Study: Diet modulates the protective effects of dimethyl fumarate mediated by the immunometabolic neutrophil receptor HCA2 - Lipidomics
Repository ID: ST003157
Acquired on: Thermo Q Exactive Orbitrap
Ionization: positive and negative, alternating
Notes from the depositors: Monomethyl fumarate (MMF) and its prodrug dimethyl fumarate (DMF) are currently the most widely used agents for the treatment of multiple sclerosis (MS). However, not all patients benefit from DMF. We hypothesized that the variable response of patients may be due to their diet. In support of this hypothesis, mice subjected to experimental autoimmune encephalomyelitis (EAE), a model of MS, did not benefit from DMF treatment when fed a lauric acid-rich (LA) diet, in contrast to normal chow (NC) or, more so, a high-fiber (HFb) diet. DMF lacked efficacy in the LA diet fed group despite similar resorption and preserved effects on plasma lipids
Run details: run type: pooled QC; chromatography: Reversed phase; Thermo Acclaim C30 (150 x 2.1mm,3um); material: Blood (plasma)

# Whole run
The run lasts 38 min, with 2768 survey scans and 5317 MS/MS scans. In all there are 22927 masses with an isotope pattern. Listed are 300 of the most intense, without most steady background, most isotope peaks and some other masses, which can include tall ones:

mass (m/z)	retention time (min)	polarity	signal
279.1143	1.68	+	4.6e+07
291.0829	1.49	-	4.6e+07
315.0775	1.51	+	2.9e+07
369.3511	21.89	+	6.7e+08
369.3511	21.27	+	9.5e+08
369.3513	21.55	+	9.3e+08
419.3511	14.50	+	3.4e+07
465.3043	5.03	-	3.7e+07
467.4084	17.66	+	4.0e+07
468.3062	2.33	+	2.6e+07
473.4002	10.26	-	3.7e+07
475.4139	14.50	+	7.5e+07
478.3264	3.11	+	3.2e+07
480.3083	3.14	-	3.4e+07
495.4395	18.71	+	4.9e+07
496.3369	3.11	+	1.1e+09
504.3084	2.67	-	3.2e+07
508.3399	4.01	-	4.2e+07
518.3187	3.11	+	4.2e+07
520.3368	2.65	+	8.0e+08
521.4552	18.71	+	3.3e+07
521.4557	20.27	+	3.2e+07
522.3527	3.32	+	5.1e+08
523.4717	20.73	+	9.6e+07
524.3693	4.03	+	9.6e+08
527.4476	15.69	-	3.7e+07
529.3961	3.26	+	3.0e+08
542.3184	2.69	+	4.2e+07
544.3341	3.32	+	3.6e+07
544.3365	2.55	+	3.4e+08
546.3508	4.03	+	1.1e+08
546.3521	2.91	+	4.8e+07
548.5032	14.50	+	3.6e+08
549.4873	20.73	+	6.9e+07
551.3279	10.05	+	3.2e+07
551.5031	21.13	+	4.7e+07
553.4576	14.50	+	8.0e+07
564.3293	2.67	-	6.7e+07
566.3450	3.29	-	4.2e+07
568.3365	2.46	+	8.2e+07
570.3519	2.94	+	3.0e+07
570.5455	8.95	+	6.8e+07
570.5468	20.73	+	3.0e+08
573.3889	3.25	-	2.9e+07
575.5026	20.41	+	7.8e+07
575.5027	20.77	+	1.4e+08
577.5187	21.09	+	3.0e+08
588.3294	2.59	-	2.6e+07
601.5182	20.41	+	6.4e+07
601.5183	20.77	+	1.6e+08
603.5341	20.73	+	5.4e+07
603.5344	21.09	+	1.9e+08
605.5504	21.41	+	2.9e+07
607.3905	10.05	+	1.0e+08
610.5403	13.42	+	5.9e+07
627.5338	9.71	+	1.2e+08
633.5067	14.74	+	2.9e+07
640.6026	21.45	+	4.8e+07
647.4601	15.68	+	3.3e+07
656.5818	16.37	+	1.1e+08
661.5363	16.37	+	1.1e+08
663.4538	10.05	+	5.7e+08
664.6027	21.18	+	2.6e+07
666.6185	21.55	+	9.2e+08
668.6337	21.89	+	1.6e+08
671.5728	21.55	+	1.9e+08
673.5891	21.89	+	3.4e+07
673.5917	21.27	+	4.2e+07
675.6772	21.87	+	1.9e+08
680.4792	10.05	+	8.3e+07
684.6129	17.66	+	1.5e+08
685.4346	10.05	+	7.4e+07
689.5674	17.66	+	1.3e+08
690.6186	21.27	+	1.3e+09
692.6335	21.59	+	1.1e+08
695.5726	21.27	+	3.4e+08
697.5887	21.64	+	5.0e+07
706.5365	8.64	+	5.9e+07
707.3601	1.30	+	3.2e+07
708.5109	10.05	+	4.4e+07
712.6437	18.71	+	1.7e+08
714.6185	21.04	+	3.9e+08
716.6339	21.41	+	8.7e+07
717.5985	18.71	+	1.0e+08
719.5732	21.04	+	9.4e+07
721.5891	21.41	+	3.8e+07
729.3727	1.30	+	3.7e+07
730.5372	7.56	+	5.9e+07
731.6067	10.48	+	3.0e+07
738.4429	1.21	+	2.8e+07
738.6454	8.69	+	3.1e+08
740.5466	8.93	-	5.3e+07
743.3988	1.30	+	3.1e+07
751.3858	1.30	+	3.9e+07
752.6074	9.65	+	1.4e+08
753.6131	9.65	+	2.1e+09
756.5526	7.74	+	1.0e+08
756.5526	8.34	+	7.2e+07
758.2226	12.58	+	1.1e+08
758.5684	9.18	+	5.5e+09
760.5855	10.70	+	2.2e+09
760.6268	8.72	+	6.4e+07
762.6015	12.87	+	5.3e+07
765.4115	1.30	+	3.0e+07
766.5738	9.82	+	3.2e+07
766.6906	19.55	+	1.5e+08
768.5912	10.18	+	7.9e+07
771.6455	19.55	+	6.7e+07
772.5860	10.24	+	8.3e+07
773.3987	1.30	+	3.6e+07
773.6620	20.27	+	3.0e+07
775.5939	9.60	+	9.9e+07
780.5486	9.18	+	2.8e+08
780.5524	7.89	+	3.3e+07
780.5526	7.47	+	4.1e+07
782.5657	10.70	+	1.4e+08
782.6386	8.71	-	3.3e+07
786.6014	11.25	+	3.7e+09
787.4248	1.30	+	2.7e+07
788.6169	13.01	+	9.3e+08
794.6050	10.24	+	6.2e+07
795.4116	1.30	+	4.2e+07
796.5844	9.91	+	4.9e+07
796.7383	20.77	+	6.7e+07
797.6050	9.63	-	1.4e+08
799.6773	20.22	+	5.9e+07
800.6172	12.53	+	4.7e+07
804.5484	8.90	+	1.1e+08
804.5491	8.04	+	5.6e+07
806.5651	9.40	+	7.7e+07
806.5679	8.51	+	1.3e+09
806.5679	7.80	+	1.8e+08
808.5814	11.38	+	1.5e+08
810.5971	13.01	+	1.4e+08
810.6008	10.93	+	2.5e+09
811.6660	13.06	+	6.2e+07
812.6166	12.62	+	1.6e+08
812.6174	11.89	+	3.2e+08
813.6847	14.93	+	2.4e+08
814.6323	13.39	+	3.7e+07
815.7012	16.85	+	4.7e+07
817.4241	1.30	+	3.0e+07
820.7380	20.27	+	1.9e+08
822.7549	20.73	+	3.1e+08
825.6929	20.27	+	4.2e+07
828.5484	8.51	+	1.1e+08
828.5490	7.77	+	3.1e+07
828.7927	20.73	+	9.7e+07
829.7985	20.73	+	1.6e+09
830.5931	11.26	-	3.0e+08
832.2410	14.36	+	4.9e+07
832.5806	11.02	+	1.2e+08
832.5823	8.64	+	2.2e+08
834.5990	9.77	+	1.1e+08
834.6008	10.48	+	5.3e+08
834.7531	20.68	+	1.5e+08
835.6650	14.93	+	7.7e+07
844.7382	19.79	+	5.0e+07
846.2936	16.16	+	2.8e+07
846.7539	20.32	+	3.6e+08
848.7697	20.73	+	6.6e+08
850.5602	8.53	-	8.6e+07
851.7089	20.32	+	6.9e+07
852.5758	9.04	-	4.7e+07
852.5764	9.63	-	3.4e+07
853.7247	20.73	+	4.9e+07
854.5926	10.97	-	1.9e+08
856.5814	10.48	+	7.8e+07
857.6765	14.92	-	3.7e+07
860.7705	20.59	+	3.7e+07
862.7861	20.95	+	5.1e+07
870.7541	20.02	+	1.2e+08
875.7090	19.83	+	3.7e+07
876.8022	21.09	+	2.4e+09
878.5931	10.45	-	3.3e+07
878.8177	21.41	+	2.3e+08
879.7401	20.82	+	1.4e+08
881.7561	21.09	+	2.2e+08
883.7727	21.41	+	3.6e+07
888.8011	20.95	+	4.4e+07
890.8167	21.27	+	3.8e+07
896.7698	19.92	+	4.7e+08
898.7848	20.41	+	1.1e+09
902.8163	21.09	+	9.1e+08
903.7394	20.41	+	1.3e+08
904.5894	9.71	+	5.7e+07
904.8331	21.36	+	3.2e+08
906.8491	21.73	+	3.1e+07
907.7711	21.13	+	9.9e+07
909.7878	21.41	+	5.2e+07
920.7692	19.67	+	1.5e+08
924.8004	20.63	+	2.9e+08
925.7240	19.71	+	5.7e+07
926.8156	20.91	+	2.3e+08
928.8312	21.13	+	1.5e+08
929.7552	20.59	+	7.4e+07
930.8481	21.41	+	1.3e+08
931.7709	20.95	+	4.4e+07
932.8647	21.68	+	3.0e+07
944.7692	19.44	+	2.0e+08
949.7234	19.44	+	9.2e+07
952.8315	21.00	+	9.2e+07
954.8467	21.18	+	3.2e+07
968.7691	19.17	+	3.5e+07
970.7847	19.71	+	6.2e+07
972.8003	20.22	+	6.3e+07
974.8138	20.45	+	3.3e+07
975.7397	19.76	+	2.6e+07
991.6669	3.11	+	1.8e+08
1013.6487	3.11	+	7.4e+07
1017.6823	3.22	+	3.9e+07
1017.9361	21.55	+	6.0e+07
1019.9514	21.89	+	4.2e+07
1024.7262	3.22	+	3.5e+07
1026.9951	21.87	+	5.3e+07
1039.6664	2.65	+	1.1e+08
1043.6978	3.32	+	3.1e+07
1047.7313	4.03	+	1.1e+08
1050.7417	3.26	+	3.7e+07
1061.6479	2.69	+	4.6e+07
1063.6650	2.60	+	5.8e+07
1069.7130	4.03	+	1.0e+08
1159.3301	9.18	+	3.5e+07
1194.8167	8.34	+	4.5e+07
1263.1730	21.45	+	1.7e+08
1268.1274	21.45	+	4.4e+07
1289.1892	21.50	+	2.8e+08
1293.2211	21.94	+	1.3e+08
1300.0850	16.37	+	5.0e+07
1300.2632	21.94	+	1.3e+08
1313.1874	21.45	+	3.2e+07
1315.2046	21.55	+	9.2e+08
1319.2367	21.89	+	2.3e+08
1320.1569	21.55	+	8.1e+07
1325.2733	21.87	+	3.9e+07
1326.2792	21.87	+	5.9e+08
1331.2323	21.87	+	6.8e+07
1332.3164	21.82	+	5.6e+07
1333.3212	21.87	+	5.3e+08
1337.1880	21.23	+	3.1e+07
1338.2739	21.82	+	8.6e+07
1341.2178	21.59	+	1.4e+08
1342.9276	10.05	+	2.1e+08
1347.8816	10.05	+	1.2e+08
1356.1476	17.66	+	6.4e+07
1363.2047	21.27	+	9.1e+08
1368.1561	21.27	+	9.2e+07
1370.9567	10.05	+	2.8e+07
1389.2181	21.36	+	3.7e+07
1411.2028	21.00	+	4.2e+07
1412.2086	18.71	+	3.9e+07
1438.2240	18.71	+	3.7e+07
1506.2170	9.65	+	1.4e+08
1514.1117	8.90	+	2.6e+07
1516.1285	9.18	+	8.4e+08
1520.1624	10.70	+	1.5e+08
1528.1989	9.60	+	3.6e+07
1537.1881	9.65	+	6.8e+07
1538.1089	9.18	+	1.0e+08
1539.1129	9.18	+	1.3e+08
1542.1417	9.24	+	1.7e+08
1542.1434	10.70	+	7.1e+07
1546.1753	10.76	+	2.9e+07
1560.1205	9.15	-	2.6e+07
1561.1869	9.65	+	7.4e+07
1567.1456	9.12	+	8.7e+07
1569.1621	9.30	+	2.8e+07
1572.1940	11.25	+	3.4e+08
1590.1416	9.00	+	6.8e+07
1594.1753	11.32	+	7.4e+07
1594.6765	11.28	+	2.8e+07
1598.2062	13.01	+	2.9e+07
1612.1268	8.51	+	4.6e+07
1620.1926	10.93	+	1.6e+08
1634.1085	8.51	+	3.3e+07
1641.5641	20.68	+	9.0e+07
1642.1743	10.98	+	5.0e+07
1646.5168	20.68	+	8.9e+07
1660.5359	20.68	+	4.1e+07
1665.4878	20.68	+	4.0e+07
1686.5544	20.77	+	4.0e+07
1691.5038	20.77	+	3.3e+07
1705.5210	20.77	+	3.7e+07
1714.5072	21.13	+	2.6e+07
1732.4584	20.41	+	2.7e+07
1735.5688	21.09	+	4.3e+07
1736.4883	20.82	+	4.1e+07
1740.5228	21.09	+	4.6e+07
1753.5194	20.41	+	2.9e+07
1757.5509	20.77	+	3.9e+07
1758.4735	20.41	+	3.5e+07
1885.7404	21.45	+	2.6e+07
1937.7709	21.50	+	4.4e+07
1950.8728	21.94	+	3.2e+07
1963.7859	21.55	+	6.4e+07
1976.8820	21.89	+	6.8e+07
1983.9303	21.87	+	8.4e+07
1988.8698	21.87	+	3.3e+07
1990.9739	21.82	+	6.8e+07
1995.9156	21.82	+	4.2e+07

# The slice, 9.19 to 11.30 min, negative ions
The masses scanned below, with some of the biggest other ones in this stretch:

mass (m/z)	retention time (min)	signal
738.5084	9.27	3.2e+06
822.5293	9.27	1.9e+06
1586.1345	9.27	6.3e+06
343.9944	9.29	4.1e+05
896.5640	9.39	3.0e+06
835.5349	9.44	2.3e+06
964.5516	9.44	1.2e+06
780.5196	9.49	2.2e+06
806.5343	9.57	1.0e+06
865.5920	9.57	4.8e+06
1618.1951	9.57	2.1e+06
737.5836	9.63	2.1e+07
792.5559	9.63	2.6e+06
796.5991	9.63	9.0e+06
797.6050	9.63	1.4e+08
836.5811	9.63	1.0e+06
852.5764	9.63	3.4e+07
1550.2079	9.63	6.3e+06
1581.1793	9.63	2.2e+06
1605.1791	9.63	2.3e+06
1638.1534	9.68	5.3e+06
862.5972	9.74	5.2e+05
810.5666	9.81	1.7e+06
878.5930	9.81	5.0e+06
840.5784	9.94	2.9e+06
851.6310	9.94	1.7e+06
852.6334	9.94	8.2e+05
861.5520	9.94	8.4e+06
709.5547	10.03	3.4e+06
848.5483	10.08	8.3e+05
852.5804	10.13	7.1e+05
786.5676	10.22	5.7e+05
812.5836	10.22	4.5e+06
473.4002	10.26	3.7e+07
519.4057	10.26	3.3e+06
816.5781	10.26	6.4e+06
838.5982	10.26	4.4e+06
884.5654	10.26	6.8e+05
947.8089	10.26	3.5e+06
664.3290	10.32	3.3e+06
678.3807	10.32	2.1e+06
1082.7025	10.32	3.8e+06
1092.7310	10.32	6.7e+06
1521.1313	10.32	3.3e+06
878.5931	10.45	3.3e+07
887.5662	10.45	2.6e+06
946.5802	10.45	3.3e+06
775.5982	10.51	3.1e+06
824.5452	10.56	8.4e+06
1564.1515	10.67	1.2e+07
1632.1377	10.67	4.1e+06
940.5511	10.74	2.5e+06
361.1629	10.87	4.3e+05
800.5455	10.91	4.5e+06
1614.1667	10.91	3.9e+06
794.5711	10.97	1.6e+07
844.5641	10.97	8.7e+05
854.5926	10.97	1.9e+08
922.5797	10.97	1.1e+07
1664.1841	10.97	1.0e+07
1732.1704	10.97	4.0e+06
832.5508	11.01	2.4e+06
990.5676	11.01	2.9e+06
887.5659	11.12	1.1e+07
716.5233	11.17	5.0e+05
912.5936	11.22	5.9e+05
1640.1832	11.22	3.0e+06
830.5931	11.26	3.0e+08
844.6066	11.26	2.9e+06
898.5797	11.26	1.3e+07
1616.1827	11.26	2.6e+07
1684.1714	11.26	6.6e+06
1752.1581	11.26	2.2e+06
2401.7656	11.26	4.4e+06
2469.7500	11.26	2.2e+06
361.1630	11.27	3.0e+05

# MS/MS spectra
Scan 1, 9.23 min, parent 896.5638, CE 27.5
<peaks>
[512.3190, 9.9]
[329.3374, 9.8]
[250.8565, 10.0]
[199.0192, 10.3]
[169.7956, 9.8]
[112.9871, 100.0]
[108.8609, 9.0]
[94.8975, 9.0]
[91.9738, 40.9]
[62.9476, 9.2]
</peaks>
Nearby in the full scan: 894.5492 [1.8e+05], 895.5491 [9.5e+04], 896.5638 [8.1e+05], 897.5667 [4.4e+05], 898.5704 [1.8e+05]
Ion formula probably C48H83NO12P-. This ion alone may not settle the call.

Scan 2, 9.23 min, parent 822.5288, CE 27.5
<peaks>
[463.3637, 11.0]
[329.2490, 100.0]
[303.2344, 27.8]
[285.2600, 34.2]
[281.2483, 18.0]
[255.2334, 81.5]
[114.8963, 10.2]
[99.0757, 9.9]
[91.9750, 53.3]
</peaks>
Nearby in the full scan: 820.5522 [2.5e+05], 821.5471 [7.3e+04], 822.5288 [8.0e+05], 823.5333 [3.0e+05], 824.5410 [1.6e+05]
C45H77NO10P-; most likely C45H78NO10P as [M-H]-. No structure assigned. Class: Glycerophospholipids.
Peak assignments:
- 255.2334: C16H31O2-
- 281.2483: C18H33O2-
- 285.2600: C21H33-
- 303.2344: C20H31O2-
- 329.2490: C22H33O2-
- 463.3637: C25H51O7-

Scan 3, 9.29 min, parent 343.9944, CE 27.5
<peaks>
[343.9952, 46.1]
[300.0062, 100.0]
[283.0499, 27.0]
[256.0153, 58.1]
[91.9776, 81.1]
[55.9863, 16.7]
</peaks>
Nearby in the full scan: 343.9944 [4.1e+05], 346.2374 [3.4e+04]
Ion formula probably C14H6ClF3NO4-.
Ranked candidates for C14H7ClF3NO4 [M-H]-:
- C=C(C#CC1(C(F)(F)F)OC(=O)Nc2ccc(Cl)cc21)C(=O)O (in silico) (0.11)
- O=C(O)C=CC#CC1(C(F)(F)F)OC(=O)Nc2ccc(Cl)cc21 (in silico) (0.08)
- not listed (0.81)
Peak assignments:
- 256.0153: C12H6ClF3N- (C2O4 lost)
- 300.0062: C13H6ClF3NO2- (CO2 lost)
- 343.9952: C14H6ClF3NO4- (precursor)

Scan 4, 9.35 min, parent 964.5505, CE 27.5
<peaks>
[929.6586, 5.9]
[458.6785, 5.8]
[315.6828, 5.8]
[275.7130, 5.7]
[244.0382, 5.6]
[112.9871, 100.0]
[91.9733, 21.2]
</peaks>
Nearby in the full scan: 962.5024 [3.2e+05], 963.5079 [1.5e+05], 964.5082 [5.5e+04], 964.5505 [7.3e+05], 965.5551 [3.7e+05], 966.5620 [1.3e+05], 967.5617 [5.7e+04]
Ion formula probably C49H82F3NO12P-. This ion alone may not settle the call.
Peak assignments:
- 112.9871: C2F3O2-

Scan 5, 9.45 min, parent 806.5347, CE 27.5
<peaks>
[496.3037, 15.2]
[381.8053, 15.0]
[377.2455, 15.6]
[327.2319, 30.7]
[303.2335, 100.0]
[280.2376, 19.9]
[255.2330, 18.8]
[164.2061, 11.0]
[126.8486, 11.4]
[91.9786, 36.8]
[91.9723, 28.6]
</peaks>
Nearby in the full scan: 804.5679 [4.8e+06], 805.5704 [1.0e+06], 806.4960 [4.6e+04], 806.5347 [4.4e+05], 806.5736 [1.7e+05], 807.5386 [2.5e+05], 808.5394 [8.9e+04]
Ion formula probably C45H77NO9P-. Class: Glycerophospholipids.
Peak assignments:
- 255.2330: C16H31O2-
- 303.2335: C20H31O2-
- 377.2455: C19H38O5P-
- 496.3037: C23H47NO8P-

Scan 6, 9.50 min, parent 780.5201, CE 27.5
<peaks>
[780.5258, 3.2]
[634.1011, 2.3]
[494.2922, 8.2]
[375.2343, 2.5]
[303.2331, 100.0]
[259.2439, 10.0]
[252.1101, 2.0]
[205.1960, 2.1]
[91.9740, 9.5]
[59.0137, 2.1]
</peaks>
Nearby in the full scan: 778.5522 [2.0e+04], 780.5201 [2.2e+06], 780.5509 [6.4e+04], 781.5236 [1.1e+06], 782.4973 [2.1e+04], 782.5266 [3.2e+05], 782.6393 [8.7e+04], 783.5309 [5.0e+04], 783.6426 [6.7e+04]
Ion formula probably C43H75NO9P-.
Ranked candidates for C43H76NO9P [M-H]-:
- CCCCCC=CCC=CCC=CCC=CCCCC(=O)OC(COC(C)=O)COP(=O)(O)OCCNC(=O)CCCCCCCCCCCCCCC (0.21)
- CCCCCC=CCC=CCC=CCC=CCCCC(=O)OCC(COP(=O)(O)OCCNC(=O)CCCCCCCCCCCCCCC)OC(C)=O (0.08)
- not listed (0.71)
Peak assignments:
- 259.2439: C19H31-
- 303.2331: C20H31O2-
- 494.2922: C23H45NO8P-
- 780.5258: C43H75NO9P- (precursor)

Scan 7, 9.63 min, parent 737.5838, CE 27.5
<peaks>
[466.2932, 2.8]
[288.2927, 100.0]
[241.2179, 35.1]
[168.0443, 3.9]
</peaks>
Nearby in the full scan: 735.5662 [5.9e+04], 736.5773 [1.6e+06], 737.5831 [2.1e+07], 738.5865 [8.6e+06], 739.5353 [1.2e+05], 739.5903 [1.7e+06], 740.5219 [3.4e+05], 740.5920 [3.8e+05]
Formula candidates: C39H82N2O8P-, score 0.32.

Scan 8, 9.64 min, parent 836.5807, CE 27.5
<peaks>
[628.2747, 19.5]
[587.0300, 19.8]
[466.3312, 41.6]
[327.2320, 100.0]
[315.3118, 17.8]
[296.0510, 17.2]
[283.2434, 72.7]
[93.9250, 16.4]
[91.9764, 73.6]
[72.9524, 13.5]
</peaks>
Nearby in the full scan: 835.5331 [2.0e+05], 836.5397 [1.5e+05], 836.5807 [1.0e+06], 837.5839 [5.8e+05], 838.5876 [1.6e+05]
Probably PC O-38:6, C46H82NO7P, as [M+HCOO]-. A better scan would help confirm this.
Peak assignments:
- 283.2434: C21H31-

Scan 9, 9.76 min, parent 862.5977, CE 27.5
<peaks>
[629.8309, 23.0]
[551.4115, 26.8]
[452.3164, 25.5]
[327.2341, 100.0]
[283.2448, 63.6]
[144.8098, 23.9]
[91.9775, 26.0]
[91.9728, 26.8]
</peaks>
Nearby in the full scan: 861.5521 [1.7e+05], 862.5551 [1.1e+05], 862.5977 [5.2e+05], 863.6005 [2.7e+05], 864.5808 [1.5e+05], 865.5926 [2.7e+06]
Probably PC O-40:7, C48H84NO7P, as [M+HCOO]-.
Peak assignments:
- 283.2448: C21H31-

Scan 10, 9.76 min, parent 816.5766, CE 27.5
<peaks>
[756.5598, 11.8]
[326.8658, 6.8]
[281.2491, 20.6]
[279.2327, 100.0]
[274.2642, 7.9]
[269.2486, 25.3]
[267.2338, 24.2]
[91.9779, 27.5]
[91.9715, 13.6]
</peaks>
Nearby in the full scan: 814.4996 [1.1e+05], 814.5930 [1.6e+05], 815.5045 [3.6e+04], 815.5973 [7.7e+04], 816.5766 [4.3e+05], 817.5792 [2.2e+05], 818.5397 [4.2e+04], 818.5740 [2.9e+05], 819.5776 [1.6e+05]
Level 3: PC 35:2 | C43H82NO8P | [M+HCOO]-.
Peak assignments:
- 267.2338: C17H31O2-
- 269.2486: C17H33O2-
- 279.2327: C18H31O2-
- 281.2491: C18H33O2-
- 756.5598: C42H79NO8P- (C2H4O2 lost)

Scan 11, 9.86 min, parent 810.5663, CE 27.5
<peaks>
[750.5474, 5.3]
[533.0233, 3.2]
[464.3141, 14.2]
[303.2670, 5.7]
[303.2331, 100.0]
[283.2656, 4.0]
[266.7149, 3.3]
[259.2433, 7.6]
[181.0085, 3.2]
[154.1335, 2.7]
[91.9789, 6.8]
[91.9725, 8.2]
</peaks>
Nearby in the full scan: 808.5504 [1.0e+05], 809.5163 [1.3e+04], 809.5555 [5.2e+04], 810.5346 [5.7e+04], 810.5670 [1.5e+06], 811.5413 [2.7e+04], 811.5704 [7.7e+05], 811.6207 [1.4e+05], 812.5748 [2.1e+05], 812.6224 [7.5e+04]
A weak lead: PC O-36:5, C44H80NO7P, [M+HCOO]-.
Peak assignments:
- 259.2433: C19H31-
- 303.2331: C20H31O2-
- 464.3141: C23H47NO6P-
- 750.5474: C43H77NO7P- (C2H4O2 lost)

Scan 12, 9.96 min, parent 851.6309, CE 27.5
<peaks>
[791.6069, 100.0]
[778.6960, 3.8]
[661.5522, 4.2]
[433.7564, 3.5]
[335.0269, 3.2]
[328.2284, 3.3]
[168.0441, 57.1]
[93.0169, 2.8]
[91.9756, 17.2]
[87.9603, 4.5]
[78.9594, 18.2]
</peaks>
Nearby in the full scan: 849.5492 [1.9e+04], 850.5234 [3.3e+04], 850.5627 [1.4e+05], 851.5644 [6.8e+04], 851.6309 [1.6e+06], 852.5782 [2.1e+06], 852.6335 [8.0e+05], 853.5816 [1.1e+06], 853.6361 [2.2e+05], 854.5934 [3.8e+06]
A weak lead: SM 42:5;O2, C47H87N2O6P, [M+HCOO]-.
Peak assignments:
- 78.9594: O3P-
- 168.0441: C4H11NO4P-
- 791.6069: C46H84N2O6P- (C2H4O2 lost)

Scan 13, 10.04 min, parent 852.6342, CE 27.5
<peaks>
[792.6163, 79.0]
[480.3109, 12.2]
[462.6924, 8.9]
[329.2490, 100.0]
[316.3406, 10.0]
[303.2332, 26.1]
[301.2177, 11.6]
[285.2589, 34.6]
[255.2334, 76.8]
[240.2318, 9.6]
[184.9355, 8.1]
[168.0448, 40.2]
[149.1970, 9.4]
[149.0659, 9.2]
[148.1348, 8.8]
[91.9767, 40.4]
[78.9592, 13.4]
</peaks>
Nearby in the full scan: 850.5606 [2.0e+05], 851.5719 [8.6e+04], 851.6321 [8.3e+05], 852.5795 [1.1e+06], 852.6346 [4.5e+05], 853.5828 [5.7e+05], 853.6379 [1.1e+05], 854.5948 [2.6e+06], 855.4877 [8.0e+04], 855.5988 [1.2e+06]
Mass differences fit C2H4O2 to 792.6163. The spectrum may be mixed.

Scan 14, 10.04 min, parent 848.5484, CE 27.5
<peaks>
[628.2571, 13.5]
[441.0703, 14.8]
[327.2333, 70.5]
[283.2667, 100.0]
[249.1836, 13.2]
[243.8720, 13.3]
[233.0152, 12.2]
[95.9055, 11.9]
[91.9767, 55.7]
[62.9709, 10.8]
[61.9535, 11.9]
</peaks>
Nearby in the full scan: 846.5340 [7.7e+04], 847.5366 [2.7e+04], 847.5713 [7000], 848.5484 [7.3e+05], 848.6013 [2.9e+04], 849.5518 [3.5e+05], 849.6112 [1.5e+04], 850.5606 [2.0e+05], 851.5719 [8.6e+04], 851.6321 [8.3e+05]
A weak lead: PC 38:7, C46H78NO8P, [M+HCOO]-. A better scan would help confirm this.
Peak assignments:
- 283.2667: C18H35O2-

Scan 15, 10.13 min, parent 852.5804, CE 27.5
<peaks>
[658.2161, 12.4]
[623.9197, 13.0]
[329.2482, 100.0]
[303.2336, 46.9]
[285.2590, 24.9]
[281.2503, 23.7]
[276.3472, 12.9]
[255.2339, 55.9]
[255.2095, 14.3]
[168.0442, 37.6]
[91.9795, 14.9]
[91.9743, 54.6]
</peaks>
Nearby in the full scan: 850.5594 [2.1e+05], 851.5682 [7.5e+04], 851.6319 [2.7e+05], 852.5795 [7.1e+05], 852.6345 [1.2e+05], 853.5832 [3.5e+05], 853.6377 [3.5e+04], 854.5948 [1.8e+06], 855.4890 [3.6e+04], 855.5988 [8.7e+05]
Probably PC 38:5, C46H82NO8P, as [M+HCOO]-.
Peak assignments:
- 168.0442: C4H11NO4P-
- 255.2339: C16H31O2-
- 281.2503: C18H33O2-
- 285.2590: C21H33-
- 303.2336: C20H31O2-
- 329.2482: C22H33O2-

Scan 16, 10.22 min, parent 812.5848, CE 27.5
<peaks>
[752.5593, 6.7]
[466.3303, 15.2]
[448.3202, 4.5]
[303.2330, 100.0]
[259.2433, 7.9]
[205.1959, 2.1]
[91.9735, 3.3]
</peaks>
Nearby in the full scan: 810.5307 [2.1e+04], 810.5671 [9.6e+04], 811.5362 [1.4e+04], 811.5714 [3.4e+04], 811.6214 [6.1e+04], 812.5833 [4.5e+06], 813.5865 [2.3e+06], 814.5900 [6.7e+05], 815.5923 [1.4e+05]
A weak lead: PC O-36:4, C44H82NO7P, [M+HCOO]-.
Peak assignments:
- 259.2433: C19H31-
- 303.2330: C20H31O2-
- 448.3202: C23H47NO5P-
- 466.3303: C23H49NO6P-
- 752.5593: C43H79NO7P- (C2H4O2 lost)

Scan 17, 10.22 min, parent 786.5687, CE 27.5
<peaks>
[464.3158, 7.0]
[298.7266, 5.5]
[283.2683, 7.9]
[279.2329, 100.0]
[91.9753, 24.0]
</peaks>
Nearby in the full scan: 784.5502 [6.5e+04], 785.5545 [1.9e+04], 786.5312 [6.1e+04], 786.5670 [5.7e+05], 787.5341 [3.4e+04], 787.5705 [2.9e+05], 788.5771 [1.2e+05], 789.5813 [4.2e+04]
A weak lead: PC O-34:3, C42H80NO7P, [M+HCOO]-.
Peak assignments:
- 279.2329: C18H31O2-
- 464.3158: C23H47NO6P-

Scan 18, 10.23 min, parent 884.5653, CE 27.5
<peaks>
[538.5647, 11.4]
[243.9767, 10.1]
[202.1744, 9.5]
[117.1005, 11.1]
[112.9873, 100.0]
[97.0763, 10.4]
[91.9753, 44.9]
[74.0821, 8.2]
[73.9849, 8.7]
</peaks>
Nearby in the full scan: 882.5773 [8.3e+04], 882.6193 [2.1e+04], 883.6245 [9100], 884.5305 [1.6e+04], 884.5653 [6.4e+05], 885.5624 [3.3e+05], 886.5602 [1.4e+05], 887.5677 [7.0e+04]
This mass peaks at the same time as that of scan 10, and the two masses fit one molecule, C43H82NO8P, as [M+HCOO]- there and [M+HCOO+HCOONa]- here. So this ion is probably C45H84NNaO12P-.

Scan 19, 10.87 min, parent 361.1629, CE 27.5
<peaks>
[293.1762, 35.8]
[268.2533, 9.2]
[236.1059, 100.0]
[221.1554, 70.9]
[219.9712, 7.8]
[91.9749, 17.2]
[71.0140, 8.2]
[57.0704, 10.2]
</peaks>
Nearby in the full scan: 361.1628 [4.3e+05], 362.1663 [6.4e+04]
Unknown.

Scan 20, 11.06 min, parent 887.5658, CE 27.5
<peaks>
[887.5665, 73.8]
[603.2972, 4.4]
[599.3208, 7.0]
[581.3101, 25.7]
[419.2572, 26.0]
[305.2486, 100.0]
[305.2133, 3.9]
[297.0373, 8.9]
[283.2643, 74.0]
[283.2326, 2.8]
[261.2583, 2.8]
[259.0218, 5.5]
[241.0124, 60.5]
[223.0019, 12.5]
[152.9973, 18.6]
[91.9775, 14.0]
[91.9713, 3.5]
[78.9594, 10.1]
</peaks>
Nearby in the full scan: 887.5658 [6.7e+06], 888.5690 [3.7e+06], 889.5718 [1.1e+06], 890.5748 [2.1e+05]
Level 3: PI 18:0_20:3 | C47H85O13P | [M-H]-. Chain lengths come from the fragments; sn-positions and double-bond positions are open.
Peak assignments:
- 78.9594: O3P-
- 152.9973: C3H6O5P-
- 223.0019: C6H8O7P-
- 241.0124: C6H10O8P-
- 259.0218: C6H12O9P-
- 283.2643: C18H35O2-
- 305.2486: C20H33O2-
- 419.2572: C21H40O6P-
- 581.3101: C27H50O11P-
- 599.3208: C27H52O12P-
- 603.2972: C29H48O11P-
- 887.5665: C47H84O13P- (precursor)

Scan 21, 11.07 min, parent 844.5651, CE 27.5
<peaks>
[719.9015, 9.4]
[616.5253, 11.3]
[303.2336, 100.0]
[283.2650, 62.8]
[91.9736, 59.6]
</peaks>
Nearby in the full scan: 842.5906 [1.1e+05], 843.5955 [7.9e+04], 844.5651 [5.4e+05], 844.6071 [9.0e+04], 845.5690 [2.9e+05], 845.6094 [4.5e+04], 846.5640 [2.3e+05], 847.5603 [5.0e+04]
A weak lead: PC 38:4, C46H84NO8P, [M+Cl]-.
Peak assignments:
- 283.2650: C18H35O2-
- 303.2336: C20H31O2-

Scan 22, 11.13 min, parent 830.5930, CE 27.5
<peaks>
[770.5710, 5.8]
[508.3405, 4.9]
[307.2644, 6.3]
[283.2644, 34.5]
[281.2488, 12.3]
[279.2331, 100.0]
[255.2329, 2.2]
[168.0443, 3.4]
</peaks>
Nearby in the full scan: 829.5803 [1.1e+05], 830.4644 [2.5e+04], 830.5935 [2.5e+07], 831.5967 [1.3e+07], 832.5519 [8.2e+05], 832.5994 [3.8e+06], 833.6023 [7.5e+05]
Level 3: PC 36:2 | C44H84NO8P | [M+HCOO]-. Only the total of carbons and double bonds is known.
Peak assignments:
- 279.2331: C18H31O2-
- 281.2488: C18H33O2-
- 283.2644: C18H35O2-
- 307.2644: C20H35O2-
- 508.3405: C25H51NO7P-
- 770.5710: C43H81NO8P- (C2H4O2 lost)

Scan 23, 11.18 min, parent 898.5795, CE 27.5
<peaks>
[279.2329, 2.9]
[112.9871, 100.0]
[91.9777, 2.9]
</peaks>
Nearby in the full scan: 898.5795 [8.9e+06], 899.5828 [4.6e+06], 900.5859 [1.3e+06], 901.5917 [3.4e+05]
Appears at about the same time as scan 22, and together they fit one molecule, C44H84NO8P, as [M+HCOO]- there and [M+HCOO+HCOONa]- here. That would make the ion C46H86NNaO12P-.
Peak assignments:
- 112.9871: C2H2NaO4-

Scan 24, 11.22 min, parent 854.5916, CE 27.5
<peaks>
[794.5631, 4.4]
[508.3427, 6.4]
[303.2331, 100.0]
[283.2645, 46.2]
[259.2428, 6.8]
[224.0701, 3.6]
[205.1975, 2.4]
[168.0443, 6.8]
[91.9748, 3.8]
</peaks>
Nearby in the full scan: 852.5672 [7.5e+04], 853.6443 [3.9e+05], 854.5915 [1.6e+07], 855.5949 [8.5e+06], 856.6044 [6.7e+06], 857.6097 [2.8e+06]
Appears at about the same time as scan 21, and the two masses fit one molecule, C46H84NO8P, as [M+Cl]- there and [M+HCOO]- here. [M+HCOO]- of PC 38:4, C46H84NO8P.
Peak assignments:
- 168.0443: C4H11NO4P-
- 259.2428: C19H31-
- 283.2645: C18H35O2-
- 303.2331: C20H31O2-
- 508.3427: C25H51NO7P-

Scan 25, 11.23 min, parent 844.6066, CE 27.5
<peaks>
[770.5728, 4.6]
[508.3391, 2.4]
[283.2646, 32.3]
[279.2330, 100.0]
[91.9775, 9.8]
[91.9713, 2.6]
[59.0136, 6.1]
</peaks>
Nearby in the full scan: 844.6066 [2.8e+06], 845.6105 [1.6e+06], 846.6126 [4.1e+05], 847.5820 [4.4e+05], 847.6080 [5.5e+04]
The fragments point to phosphatidylcholine: PC 18:0_18:2, C44H84NO8P, [M+CH3COO]-.
Peak assignments:
- 59.0136: C2H3O2-
- 279.2330: C18H31O2-
- 283.2646: C18H35O2-
- 770.5728: C43H81NO8P- (C3H6O2 lost)

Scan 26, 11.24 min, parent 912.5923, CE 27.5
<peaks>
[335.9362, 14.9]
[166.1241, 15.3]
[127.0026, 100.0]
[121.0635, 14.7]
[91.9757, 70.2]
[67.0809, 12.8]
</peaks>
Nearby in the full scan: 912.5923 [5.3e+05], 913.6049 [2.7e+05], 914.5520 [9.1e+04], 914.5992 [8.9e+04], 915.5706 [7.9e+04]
The ion is C47H88NNaO12P-. This ion alone may not settle the call.
Peak assignments:
- 121.0635: C6H10NaO-
- 127.0026: C3H4NaO4-
- 166.1241: C10H16NO-

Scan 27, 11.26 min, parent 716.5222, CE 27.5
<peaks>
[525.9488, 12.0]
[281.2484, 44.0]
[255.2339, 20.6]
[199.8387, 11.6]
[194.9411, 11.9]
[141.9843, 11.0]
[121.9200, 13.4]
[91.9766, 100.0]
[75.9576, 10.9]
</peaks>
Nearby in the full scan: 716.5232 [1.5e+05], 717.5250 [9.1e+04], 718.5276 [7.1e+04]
Ion formula probably C39H75NO8P-.

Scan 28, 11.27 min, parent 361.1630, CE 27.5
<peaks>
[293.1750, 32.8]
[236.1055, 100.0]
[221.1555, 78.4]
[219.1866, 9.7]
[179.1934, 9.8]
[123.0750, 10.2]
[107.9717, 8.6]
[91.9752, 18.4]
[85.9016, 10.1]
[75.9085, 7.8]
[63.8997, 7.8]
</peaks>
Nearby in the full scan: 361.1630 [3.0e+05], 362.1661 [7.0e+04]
Formula candidates: C20H25O6-, score 0.26.

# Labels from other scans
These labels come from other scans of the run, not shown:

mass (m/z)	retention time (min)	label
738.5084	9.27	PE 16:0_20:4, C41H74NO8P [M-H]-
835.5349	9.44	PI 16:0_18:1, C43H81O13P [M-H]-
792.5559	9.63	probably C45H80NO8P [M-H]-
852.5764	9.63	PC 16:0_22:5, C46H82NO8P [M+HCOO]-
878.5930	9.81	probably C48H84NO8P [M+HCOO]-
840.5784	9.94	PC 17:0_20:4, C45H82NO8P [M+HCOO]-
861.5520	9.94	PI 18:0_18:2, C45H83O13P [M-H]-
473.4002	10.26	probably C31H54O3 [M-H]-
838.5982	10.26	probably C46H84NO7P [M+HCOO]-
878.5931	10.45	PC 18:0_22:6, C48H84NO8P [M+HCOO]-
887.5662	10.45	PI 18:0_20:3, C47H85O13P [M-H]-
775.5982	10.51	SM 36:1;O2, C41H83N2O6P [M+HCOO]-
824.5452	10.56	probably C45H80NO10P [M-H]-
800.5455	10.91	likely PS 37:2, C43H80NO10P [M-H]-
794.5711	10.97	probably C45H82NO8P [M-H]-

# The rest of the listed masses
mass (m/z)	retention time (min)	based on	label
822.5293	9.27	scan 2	probably C45H78NO10P [M-H]-
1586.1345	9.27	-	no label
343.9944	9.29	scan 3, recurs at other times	tentatively C14H6ClF3NO4- (perhaps background, or a peak's tail)
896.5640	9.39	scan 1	tentatively C48H83NO12P-
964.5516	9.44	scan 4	tentatively C49H82F3NO12P-
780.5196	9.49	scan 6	tentatively C43H75NO9P-
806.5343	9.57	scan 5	tentatively C45H77NO9P-
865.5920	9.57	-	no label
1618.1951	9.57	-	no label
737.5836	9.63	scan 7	no label
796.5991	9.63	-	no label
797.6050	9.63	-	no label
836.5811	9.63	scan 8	likely PC O-38:6, C46H82NO7P [M+HCOO]-
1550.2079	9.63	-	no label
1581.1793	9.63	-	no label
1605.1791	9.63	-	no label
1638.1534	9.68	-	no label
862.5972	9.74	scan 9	likely PC O-40:7, C48H84NO7P [M+HCOO]-
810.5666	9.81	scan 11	tentatively PC O-36:5, C44H80NO7P [M+HCOO]-
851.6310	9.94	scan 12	tentatively SM 42:5;O2, C47H87N2O6P [M+HCOO]-
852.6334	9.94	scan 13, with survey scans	probably an isotope peak of 851.6310
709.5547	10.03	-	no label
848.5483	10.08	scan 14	tentatively PC 38:7, C46H78NO8P [M+HCOO]-
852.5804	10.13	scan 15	likely PC 38:5, C46H82NO8P [M+HCOO]-
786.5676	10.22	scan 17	tentatively PC O-34:3, C42H80NO7P [M+HCOO]-
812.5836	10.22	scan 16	tentatively PC O-36:4, C44H82NO7P [M+HCOO]-
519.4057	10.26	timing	probably [M+HCOO]- of the molecule that gives 473.4002 (C31H54O3)
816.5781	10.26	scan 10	PC 35:2, C43H82NO8P [M+HCOO]-
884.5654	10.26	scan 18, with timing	probably [M+HCOO+HCOONa]- of the molecule that gives 816.5781 (PC 35:2)
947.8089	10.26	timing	probably [2M-H]- of the molecule that gives 473.4002 (C31H54O3)
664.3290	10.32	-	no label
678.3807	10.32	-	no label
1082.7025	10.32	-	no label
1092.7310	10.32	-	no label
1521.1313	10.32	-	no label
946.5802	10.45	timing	probably [M+HCOO+HCOONa]- of the molecule that gives 878.5931 (PC 18:0_22:6)
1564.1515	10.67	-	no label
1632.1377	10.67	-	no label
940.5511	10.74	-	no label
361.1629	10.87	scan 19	no label
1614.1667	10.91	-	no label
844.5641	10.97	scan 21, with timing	probably [M+Cl]- of the molecule that gives 854.5926 (PC 38:4)
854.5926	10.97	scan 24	PC 38:4, C46H84NO8P [M+HCOO]-
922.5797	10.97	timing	probably [M+HCOO+HCOONa]- of the molecule that gives 854.5926 (PC 38:4)
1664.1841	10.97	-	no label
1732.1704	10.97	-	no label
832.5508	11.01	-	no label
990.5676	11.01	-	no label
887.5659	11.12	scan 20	PI 18:0_20:3, C47H85O13P [M-H]-
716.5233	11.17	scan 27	tentatively C39H75NO8P-
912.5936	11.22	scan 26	probably C47H88NNaO12P-
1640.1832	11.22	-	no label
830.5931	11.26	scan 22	PC 36:2, C44H84NO8P [M+HCOO]-
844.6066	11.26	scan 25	PC 18:0_18:2, C44H84NO8P [M+CH3COO]-
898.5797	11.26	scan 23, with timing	probably [M+HCOO+HCOONa]- of the molecule that gives 830.5931 (PC 36:2)
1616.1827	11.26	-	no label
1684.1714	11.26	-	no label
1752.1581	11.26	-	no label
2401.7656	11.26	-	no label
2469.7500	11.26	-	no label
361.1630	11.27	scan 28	no label

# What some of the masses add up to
- At 10.26 min, 2 masses probably come from one molecule, PC 35:2 (C43H82NO8P): 816.5781 [M+HCOO]- and 884.5654 [M+HCOO+HCOONa]-.
- At 10.26 min, 3 masses probably come from one molecule, C31H54O3: 473.4002 [M-H]-, 519.4057 [M+HCOO]- and 947.8089 [2M-H]-.
- At 10.45 min, 2 masses probably come from one molecule, PC 18:0_22:6 (C48H84NO8P): 878.5931 [M+HCOO]- and 946.5802 [M+HCOO+HCOONa]-.
- At 10.97 min, 3 masses probably come from one molecule, PC 38:4 (C46H84NO8P): 854.5926 [M+HCOO]-, 844.5641 [M+Cl]- and 922.5797 [M+HCOO+HCOONa]-.
- At 11.26 min, 2 masses probably come from one molecule, PC 36:2 (C44H84NO8P): 830.5931 [M+HCOO]- and 898.5797 [M+HCOO+HCOONa]-.